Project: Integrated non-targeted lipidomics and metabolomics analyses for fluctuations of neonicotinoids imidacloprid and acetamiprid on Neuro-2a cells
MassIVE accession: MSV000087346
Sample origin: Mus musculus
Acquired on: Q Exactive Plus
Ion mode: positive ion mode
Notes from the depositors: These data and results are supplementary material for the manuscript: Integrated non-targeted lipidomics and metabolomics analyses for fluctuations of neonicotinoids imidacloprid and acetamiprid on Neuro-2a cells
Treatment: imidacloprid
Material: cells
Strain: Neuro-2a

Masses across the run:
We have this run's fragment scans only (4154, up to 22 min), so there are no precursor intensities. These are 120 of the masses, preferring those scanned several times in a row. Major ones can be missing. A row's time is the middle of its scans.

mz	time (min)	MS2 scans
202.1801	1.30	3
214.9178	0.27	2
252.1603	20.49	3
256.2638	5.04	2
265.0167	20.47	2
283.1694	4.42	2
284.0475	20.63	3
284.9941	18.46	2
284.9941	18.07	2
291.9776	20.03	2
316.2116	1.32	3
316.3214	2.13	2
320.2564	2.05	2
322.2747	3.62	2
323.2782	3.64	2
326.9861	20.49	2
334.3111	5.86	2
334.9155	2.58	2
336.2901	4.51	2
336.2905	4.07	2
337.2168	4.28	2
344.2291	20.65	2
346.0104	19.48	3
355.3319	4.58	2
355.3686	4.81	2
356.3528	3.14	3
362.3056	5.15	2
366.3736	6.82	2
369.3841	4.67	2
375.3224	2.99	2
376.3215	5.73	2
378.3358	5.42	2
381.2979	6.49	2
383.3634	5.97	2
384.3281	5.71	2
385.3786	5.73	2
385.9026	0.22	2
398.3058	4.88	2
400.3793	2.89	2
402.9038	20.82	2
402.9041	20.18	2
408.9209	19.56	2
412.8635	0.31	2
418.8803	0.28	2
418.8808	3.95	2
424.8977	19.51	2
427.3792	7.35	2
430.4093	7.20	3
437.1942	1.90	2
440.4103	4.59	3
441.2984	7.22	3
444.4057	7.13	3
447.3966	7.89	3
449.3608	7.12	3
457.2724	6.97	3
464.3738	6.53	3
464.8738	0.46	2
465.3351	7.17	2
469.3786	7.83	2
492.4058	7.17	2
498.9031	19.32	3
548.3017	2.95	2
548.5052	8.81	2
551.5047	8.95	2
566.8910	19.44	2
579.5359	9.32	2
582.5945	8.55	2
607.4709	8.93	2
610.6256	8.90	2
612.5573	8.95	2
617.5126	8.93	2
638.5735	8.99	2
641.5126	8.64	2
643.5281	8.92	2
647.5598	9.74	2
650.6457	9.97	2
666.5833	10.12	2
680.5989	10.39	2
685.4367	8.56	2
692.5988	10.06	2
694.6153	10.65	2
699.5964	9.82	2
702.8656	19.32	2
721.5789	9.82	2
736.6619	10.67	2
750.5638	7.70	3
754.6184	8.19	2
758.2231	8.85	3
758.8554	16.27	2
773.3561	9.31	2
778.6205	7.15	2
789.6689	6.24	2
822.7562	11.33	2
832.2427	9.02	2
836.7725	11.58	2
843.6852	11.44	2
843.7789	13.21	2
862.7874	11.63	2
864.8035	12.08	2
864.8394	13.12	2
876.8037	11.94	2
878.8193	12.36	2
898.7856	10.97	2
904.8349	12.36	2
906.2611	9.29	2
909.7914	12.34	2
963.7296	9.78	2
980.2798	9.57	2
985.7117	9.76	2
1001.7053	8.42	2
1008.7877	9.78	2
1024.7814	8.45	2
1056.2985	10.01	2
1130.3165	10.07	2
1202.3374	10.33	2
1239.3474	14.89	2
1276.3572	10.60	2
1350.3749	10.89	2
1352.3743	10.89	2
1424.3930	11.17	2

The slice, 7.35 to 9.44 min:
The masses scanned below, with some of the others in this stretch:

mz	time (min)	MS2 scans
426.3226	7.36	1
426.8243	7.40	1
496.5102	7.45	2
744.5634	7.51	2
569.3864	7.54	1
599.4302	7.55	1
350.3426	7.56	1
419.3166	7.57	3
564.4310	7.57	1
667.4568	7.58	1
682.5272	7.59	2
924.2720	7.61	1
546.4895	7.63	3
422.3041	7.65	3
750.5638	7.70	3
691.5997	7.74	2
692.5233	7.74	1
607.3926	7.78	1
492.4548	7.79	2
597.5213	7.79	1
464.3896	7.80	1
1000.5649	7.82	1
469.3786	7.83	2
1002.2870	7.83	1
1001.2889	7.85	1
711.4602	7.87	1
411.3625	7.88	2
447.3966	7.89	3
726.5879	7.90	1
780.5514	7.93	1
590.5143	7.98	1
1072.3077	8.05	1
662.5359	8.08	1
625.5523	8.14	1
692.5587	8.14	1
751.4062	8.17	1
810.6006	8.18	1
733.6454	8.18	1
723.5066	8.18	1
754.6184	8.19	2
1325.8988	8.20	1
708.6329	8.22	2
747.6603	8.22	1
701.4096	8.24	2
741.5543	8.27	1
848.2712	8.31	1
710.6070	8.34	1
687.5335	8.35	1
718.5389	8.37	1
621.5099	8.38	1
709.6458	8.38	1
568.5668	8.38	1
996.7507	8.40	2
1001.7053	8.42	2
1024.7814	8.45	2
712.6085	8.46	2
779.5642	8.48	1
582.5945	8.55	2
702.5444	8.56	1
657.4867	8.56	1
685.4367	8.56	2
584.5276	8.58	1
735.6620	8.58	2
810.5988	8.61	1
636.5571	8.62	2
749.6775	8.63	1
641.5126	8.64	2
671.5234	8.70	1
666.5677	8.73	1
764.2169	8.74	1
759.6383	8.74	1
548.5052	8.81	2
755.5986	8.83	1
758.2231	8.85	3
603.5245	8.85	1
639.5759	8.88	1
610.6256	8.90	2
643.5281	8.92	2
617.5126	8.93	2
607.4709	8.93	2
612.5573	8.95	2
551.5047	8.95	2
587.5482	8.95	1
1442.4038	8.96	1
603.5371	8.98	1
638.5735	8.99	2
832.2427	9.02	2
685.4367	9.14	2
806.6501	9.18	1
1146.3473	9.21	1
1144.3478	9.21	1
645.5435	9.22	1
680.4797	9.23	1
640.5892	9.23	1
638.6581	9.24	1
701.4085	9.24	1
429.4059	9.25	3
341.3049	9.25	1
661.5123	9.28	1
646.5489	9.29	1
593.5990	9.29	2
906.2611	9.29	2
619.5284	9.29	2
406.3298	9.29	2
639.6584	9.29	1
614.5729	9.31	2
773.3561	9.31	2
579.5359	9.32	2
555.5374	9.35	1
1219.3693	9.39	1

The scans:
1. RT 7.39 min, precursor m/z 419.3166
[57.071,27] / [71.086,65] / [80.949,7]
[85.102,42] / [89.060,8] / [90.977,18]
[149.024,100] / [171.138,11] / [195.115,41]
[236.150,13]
Formula candidates: C26H43O4+, score 0.71. Assuming C26H43O4+: peaks explained: 171.138 C10H19O2+, 149.024 C8H5O3+, 85.102 C6H13+, 71.086 C5H11+, 57.071 C4H9+.

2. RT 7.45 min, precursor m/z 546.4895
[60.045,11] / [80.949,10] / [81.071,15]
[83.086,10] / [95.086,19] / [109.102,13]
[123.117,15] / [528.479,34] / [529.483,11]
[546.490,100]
Best ion formula, uncertain: C35H64NO3+.
Peak assignments:
m/z 60.045 C2H6NO+
m/z 81.071 C6H9+
m/z 83.086 C6H11+
m/z 95.086 C7H11+
m/z 109.102 C8H13+
m/z 528.479 C35H62NO2+ (loss of H2O)
m/z 546.490 precursor

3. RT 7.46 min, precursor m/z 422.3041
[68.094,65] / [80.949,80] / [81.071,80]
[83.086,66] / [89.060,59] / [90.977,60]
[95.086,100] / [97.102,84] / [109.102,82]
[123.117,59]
Small ions: 109.102 C8H13+, 97.102 C7H13+, 95.086 C7H11+, 89.060 C4H9O2+, 83.086 C6H11+, 81.071 C6H9+. Commonly read as 89.060 (polyethylene glycol unit), though other structures fit.

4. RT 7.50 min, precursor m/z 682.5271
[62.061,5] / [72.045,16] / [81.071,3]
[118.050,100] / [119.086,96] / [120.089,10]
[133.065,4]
Small ions: 119.086 C9H11+, 118.050 C4H8NO3+, 72.045 C3H6NO+.

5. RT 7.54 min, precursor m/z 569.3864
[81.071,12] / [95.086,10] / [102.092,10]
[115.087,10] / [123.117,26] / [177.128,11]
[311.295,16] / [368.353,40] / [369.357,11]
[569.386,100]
Small ions: 115.087 C5H11N2O+, 102.092 C5H12NO+, 95.086 C7H11+, 81.071 C6H9+.

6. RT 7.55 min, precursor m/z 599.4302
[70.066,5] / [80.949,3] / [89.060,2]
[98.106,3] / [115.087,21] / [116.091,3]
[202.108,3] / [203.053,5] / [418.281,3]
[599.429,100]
Small ions: 115.087 C5H11N2O+, 89.060 C4H9O2+, 70.066 C4H8N+. Commonly read as 70.066 (proline immonium), though other structures fit.

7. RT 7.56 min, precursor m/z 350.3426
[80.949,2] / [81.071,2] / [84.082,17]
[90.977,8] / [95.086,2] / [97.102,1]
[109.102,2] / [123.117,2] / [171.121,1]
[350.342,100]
Small ions: 109.102 C8H13+, 97.102 C7H13+, 95.086 C7H11+, 84.082 C5H10N+, 81.071 C6H9+. Commonly read as 84.082 (lysine or pipecolate immonium), though other structures fit.

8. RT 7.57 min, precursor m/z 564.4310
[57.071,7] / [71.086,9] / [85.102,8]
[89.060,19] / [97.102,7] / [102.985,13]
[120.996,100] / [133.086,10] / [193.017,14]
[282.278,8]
C30H62NO6S+; most likely C30H58O6S as [M+NH4]+. No structure assigned.
Possible structures for C30H58O6S [M+NH4]+ (probability):
0.16 Propanoic acid, 3,3'-sulfonylbis-, didodecyl ester, CCCCCCCCCCCCOC(=O)CCS(=O)(=O)CCC(=O)OCCCCCCCCCCCC
0.03 CCCCCCCCCCC(C)OC(=O)CCS(=O)(=O)CCC(=O)OC(C)CCCCCCCCCC (in silico)
0.81 something else
Peak assignments:
m/z 57.071 C4H9+
m/z 71.086 C5H11+
m/z 85.102 C6H13+
m/z 97.102 C7H13+
m/z 102.985 C3H3O2S+
m/z 120.996 C3H5O3S+
m/z 193.017 C6H9O5S+

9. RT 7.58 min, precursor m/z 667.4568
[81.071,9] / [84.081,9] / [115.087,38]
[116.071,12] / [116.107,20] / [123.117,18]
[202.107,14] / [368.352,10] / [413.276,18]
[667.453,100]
Small ions: 116.071 C5H10NO2+, 115.087 C5H11N2O+, 84.081 C5H10N+, 81.071 C6H9+. Commonly read as 84.081 (lysine or pipecolate immonium), though other structures fit.

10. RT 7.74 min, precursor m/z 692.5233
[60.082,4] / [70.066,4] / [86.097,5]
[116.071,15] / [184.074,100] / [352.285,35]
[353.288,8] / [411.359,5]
phosphatidylcholine; PC 29:0; C37H74NO8P; [M+H]+.
Peak assignments:
m/z 70.066 C4H8N+
m/z 86.097 C5H12N+
m/z 116.071 C5H10NO2+
m/z 184.074 C5H15NO4P+
m/z 352.285 C21H38NO3+

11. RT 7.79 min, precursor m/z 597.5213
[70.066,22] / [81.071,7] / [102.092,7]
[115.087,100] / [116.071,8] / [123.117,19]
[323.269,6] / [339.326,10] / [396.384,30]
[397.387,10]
C35H69N2O5+; most likely C35H68N2O5 as [M+H]+. No structure assigned. Class: Carboxylic acids and derivatives.
Possible structures for C35H68N2O5 [M+H]+ (probability):
0.14 CCCCCCCCCCCCCCCC(=O)OC(CCCCCC)CCCCCCC(=O)NC(CCCN)C(=O)O
0.07 CCCCCCCCCCCCCC(=O)OC(CCCCCCCCCCCCC)CC(=O)NC(CCCN)C(=O)O (in silico)
0.05 5-amino-2-(9-decanoyloxyicosanoylamino)pentanoic acid, CCCCCCCCCCCC(CCCCCCCC(=O)NC(CCCN)C(=O)O)OC(=O)CCCCCCCCC
0.74 something else
Peak assignments:
m/z 70.066 C4H8N+
m/z 81.071 C6H9+
m/z 102.092 C5H12NO+
m/z 115.087 C5H11N2O+
m/z 116.071 C5H10NO2+
m/z 323.269 C19H35N2O2+
m/z 339.326 C22H43O2+
m/z 396.384 C25H50NO2+

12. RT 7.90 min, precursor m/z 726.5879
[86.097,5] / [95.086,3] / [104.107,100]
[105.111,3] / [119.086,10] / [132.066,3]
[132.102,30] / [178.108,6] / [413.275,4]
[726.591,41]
Best ion formula, uncertain: C42H80NO8+.
Peak assignments:
m/z 86.097 C5H12N+
m/z 104.107 C5H14NO+
m/z 119.086 C9H11+
m/z 132.102 C6H14NO2+
m/z 178.108 C7H16NO4+
m/z 726.591 precursor

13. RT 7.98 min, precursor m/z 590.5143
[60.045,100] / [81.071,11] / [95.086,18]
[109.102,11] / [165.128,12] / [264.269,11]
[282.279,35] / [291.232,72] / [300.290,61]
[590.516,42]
Best ion formula, uncertain: C37H68NO4+.
Peak assignments:
m/z 60.045 C2H6NO+
m/z 81.071 C6H9+
m/z 95.086 C7H11+
m/z 109.102 C8H13+
m/z 165.128 C11H17O+
m/z 264.269 C18H34N+
m/z 282.279 C18H36NO+
m/z 291.232 C19H31O2+
m/z 300.290 C18H38NO2+
m/z 590.516 precursor

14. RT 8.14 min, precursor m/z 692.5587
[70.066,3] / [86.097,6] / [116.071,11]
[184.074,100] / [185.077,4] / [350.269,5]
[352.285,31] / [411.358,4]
Lipid: PC O-30:0 (C38H78NO7P, [M+H]+). Only the total of carbons and double bonds is known.
Peak assignments:
m/z 86.097 C5H12N+
m/z 116.071 C5H10NO2+
m/z 184.074 C5H15NO4P+
m/z 350.269 C21H36NO3+
m/z 352.285 C21H38NO3+

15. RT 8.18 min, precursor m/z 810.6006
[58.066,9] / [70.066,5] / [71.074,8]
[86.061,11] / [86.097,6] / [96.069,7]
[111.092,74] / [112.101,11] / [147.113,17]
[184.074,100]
PC 38:4, C46H84NO8P, [M+H]+; phosphatidylcholine by its class-specific fragments. Sum composition; the individual chains are not resolved.
Peak assignments:
m/z 58.066 C3H8N+
m/z 70.066 C4H8N+
m/z 86.061 C4H8NO+
m/z 86.097 C5H12N+
m/z 184.074 C5H15NO4P+

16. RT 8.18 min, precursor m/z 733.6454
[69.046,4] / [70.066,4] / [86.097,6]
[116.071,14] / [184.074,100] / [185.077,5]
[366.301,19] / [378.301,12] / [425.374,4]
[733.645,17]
Small ions: 116.071 C5H10NO2+, 86.097 C5H12N+.

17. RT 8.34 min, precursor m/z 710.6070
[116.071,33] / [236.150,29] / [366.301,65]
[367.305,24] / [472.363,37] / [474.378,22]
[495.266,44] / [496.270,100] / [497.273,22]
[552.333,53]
Small ions: 116.071 C5H10NO2+.

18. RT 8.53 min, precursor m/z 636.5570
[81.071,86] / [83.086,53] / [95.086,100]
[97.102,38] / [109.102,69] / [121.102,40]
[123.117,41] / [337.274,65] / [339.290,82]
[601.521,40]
The fragments point to diacylglycerol: DG 18:1_18:2, C39H70O5, [M+NH4]+. Double-bond positions are not determined.
Peak assignments:
m/z 81.071 C6H9+
m/z 83.086 C6H11+
m/z 95.086 C7H11+
m/z 97.102 C7H13+
m/z 109.102 C8H13+
m/z 121.102 C9H13+
m/z 337.274 C21H37O3+
m/z 339.290 C21H39O3+
m/z 601.521 C39H69O4+ (loss of H2O + NH3)

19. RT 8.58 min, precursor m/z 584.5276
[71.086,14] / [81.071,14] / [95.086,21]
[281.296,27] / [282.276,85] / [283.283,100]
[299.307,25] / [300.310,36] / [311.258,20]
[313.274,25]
Lipid: DG 16:0_16:1 (C35H66O5, [M+NH4]+). Chain lengths come from the fragments; sn-positions and double-bond positions are open.
Peak assignments:
m/z 71.086 C5H11+
m/z 81.071 C6H9+
m/z 95.086 C7H11+
m/z 311.258 C19H35O3+
m/z 313.274 C19H37O3+

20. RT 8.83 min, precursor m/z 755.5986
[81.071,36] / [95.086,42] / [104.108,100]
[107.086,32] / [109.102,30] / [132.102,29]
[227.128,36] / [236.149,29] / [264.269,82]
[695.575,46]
Small ions: 109.102 C8H13+, 107.086 C8H11+, 104.108 C5H14NO+, 95.086 C7H11+, 81.071 C6H9+. Commonly read as 104.108 (choline), though other structures fit.

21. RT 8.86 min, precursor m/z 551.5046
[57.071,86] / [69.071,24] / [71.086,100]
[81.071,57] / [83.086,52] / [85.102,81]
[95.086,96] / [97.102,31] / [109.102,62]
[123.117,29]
Composition C35H67O4+; not identified further.
Peak assignments:
m/z 57.071 C4H9+
m/z 69.071 C5H9+
m/z 71.086 C5H11+
m/z 81.071 C6H9+
m/z 83.086 C6H11+
m/z 85.102 C6H13+
m/z 95.086 C7H11+
m/z 97.102 C7H13+
m/z 109.102 C8H13+

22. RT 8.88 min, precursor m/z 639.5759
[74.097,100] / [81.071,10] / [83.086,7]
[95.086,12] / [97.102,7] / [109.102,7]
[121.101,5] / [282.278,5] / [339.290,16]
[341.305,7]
Best ion formula, uncertain: C39H76NO5+. The selected precursor is its M+1 isotope peak.

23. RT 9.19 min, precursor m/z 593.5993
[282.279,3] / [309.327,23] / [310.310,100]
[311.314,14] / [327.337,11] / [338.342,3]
[M+H]+ of C38H76N2O2; probably CCCCCCCCCCCCCCCCCC(=O)NCCNC(=O)CCCCCCCCCCCCCCCCC or a near isomer.
Peak assignments:
m/z 309.327 C20H41N2+
m/z 310.310 C20H40NO+
m/z 327.337 C20H43N2O+

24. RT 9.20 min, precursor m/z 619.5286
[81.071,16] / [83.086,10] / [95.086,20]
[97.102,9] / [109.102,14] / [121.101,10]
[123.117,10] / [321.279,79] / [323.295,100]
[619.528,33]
C37H72NaO5+; most likely C37H72O5 as [M+Na]+. No structure assigned. Class: Glycerolipids. This scan alone may not settle the call.
Peak assignments:
m/z 81.071 C6H9+
m/z 83.086 C6H11+
m/z 95.086 C7H11+
m/z 97.102 C7H13+
m/z 109.102 C8H13+
m/z 121.101 C9H13+
m/z 619.528 precursor

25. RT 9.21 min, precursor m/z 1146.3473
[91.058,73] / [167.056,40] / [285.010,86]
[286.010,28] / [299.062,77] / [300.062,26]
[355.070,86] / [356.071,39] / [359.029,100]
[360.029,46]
Reads as siloxane background ion.

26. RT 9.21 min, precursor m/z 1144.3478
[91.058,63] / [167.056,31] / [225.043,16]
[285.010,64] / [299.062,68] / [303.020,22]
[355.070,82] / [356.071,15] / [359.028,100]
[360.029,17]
Reads as siloxane background ion.

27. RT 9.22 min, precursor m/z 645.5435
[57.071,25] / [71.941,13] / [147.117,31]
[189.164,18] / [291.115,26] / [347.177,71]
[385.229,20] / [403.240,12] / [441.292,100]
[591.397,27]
Composition C39H74NaO5+; not identified further. Another ion of the same compound would help confirm this. Much of the strong signal is not assigned to this ion.

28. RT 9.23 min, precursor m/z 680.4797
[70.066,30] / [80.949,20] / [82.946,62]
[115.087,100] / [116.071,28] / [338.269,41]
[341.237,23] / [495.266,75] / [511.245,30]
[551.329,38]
Best ion formula, uncertain: C42H67NO4P+. Another ion of the same compound would help confirm this.

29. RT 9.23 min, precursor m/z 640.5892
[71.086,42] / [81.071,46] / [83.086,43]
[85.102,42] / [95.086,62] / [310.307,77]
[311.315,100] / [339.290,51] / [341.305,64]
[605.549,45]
Composition C39H78NO5+; not identified further.
Peak assignments:
m/z 71.086 C5H11+
m/z 81.071 C6H9+
m/z 83.086 C6H11+
m/z 85.102 C6H13+
m/z 95.086 C7H11+
m/z 339.290 C21H39O3+
m/z 341.305 C21H41O3+

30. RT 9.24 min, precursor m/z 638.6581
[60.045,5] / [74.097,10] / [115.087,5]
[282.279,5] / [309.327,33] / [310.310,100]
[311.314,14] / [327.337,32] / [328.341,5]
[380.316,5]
Small ions: 115.087 C5H11N2O+, 74.097 C4H12N+, 60.045 C2H6NO+.

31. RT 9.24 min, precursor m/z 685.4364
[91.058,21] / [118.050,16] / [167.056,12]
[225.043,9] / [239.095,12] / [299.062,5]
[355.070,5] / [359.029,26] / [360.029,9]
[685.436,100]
Reads as siloxane background ion.

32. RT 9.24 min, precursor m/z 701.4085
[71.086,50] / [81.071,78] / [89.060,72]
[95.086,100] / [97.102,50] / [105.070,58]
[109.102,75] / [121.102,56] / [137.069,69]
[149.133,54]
Small ions: 149.133 C11H17+, 121.102 C9H13+, 109.102 C8H13+, 105.070 C8H9+, 97.102 C7H13+, 95.086 C7H11+, 89.060 C4H9O2+, 81.071 C6H9+, 71.086 C5H11+. Commonly read as 89.060 (polyethylene glycol unit), though other structures fit.

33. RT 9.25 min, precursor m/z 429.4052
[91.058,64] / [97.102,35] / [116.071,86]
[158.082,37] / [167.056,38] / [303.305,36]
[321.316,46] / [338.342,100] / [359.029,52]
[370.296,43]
Losses from the precursor: C3H9NO2 to 338.342. Small ions: 116.071 C5H10NO2+, 97.102 C7H13+.

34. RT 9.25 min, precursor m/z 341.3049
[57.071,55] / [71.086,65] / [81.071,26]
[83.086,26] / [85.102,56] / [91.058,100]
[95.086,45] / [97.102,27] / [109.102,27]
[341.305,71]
Composition C21H41O3+; not identified further. Class: Glycerolipids. May be an in-source fragment.
Peak assignments:
m/z 57.071 C4H9+
m/z 71.086 C5H11+
m/z 81.071 C6H9+
m/z 83.086 C6H11+
m/z 85.102 C6H13+
m/z 95.086 C7H11+
m/z 97.102 C7H13+
m/z 109.102 C8H13+
m/z 341.305 precursor

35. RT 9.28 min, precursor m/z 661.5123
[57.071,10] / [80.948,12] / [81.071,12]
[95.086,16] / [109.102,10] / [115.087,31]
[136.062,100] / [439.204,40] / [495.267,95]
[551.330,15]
Small ions: 115.087 C5H11N2O+, 109.102 C8H13+, 95.086 C7H11+, 81.071 C6H9+, 57.071 C4H9+.

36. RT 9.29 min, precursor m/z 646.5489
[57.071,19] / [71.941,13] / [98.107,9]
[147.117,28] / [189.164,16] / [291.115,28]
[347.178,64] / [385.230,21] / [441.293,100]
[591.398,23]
Small ions: 147.117 C11H15+, 57.071 C4H9+.

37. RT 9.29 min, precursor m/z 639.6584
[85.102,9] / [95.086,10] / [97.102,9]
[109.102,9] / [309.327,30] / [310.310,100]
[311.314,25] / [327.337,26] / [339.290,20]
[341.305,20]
Small ions: 109.102 C8H13+, 97.102 C7H13+, 95.086 C7H11+, 85.102 C6H13+.

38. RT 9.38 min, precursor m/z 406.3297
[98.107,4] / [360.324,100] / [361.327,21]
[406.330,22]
C23H45NNaO3+; most likely C23H45NO3 as [M+Na]+. No structure assigned. Another ion of the same compound would help confirm this.
Peak assignments:
m/z 360.324 C22H43NNaO+ (loss of CH2O2)
m/z 406.330 precursor

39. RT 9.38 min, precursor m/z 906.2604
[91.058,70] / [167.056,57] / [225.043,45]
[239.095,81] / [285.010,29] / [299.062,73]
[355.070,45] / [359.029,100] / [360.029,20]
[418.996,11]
Reads as siloxane background ion.

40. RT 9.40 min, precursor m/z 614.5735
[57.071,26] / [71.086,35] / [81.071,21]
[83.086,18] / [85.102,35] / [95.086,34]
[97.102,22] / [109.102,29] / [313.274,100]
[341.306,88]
This mass peaks at the same time as that of scan 24, and together they fit one molecule, C37H72O5, as [M+Na]+ there and [M+NH4]+ here. [M+NH4]+ of DG 16:0_18:0, C37H72O5 (rule-based lipid annotation). Branching and the place of the chain on the backbone are not determined.
Peak assignments:
m/z 57.071 C4H9+
m/z 71.086 C5H11+
m/z 81.071 C6H9+
m/z 83.086 C6H11+
m/z 85.102 C6H13+
m/z 95.086 C7H11+
m/z 97.102 C7H13+
m/z 109.102 C8H13+
m/z 313.274 C19H37O3+
m/z 341.306 C21H41O3+

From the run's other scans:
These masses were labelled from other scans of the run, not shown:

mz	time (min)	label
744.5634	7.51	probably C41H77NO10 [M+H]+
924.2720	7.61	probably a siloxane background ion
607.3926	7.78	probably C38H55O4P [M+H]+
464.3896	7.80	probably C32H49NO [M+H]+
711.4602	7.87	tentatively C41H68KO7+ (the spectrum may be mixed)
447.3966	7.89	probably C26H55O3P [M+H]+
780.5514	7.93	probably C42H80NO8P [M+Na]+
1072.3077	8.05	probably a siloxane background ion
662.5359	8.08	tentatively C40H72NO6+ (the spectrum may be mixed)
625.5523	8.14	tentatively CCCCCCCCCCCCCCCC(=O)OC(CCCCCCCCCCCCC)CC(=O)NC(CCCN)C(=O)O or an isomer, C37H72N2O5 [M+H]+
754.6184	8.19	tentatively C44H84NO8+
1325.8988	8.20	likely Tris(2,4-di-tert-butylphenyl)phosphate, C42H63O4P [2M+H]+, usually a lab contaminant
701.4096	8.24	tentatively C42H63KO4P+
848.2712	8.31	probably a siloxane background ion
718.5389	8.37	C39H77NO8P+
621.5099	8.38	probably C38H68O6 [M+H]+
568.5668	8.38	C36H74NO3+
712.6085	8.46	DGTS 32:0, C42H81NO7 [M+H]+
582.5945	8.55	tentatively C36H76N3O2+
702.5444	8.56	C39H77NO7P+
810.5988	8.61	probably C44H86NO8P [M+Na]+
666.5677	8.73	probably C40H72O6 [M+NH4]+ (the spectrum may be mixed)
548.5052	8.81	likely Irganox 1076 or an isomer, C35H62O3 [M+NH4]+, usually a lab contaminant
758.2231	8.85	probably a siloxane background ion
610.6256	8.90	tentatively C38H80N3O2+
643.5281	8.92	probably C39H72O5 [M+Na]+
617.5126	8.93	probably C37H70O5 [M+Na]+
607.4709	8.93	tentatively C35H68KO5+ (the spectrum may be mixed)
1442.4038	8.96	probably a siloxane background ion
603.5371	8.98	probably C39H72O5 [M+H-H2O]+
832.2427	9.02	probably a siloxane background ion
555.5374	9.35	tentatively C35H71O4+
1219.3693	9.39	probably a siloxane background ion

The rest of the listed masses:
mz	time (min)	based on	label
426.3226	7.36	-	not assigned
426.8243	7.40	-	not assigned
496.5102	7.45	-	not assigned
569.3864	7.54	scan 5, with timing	probably [M+Na]+ of the molecule that gives 564.4310 (C30H58O6S)
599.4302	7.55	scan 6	not assigned
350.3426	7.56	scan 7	not assigned
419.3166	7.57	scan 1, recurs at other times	not assigned (perhaps background, or a peak's tail)
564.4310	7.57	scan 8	probably C30H58O6S [M+NH4]+
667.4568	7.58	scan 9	not assigned
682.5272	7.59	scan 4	not assigned
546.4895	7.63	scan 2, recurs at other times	tentatively C35H64NO3+ (perhaps background, or a peak's tail)
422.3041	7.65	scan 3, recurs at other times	not assigned (perhaps background, or a peak's tail)
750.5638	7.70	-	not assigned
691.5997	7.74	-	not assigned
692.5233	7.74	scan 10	PC 29:0, C37H74NO8P [M+H]+
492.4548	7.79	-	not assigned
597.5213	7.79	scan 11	probably C35H68N2O5 [M+H]+
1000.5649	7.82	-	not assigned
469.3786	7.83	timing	probably [M+Na]+ of the molecule that gives 447.3966 (C26H55O3P)
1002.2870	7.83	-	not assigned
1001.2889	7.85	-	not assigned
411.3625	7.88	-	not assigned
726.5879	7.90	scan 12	tentatively C42H80NO8+
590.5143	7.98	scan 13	tentatively C37H68NO4+
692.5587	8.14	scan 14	PC O-30:0, C38H78NO7P [M+H]+
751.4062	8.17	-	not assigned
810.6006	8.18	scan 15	PC 38:4, C46H84NO8P [M+H]+
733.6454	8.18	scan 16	not assigned
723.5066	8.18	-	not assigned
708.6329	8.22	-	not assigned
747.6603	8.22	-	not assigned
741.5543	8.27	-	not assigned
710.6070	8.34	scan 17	not assigned
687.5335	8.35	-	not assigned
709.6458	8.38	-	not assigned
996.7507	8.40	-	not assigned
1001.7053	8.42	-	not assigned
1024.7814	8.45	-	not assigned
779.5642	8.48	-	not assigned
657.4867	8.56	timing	probably [M+K]+ of the molecule that gives 636.5571 (DG 18:1_18:2)
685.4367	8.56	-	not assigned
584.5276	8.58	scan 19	DG 16:0_16:1, C35H66O5 [M+NH4]+
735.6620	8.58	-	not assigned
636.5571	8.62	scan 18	DG 18:1_18:2, C39H70O5 [M+NH4]+
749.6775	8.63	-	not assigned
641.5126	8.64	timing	probably [M+Na]+ of the molecule that gives 636.5571 (DG 18:1_18:2)
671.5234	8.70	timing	probably [M+Na]+ of the molecule that gives 666.5677 (C40H72O6)
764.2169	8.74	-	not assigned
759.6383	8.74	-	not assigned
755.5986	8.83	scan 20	not assigned
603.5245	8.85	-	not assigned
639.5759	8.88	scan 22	perhaps an isotope peak of C39H76NO5+
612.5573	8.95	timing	probably [M+NH4]+ of the molecule that gives 617.5126 (C37H70O5)
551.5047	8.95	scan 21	C35H67O4+
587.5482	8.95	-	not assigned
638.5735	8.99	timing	probably [M+NH4]+ of the molecule that gives 643.5281 (C39H72O5)
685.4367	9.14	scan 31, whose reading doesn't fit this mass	not assigned
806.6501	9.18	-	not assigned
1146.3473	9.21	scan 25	probably a siloxane background ion
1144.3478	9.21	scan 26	probably a siloxane background ion
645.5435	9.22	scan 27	probably C39H74NaO5+ (the spectrum may be mixed)
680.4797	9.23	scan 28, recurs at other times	tentatively C42H67NO4P+ (perhaps background, or a peak's tail)
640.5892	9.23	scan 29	C39H78NO5+
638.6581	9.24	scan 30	not assigned
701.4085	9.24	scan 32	not assigned
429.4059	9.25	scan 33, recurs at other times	not assigned (perhaps background, or a peak's tail)
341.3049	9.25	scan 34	C21H41O3+
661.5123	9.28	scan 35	not assigned
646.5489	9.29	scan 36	not assigned
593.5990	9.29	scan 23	likely CCCCCCCCCCCCCCCCCC(=O)NCCNC(=O)CCCCCCCCCCCCCCCCC or an isomer, C38H76N2O2 [M+H]+, usually a lab contaminant
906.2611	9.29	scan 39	probably a siloxane background ion
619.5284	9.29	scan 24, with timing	probably [M+Na]+ of the molecule that gives 614.5729 (DG 16:0_18:0)
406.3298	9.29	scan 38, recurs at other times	probably C23H45NO3 [M+Na]+ (perhaps background, or a peak's tail)
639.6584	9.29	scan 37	not assigned
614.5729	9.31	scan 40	DG 16:0_18:0, C37H72O5 [M+NH4]+
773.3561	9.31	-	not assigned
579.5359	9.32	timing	probably [M+H-H2O]+ of the molecule that gives 614.5729 (DG 16:0_18:0)

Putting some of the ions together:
- At 7.57 min, 2 masses probably come from one molecule, C30H58O6S: 564.4310 [M+NH4]+ and 569.3864 [M+Na]+.
- At 7.89 min, 2 masses probably come from one molecule, C26H55O3P: 447.3966 [M+H]+ and 469.3786 [M+Na]+.
- At 8.62 min, 3 masses probably come from one molecule, DG 18:1_18:2 (C39H70O5): 636.5571 [M+NH4]+, 641.5126 [M+Na]+ and 657.4867 [M+K]+.
- At 8.73 min, 2 masses probably come from one molecule, C40H72O6: 666.5677 [M+NH4]+ and 671.5234 [M+Na]+.
- At 8.92 min, 2 masses probably come from one molecule, C39H72O5: 643.5281 [M+Na]+ and 638.5735 [M+NH4]+.
- At 8.93 min, 2 masses probably come from one molecule, C37H70O5: 617.5126 [M+Na]+ and 612.5573 [M+NH4]+.
- At 9.31 min, 3 masses probably come from one molecule, DG 16:0_18:0 (C37H72O5): 614.5729 [M+NH4]+, 619.5284 [M+Na]+ and 579.5359 [M+H-H2O]+.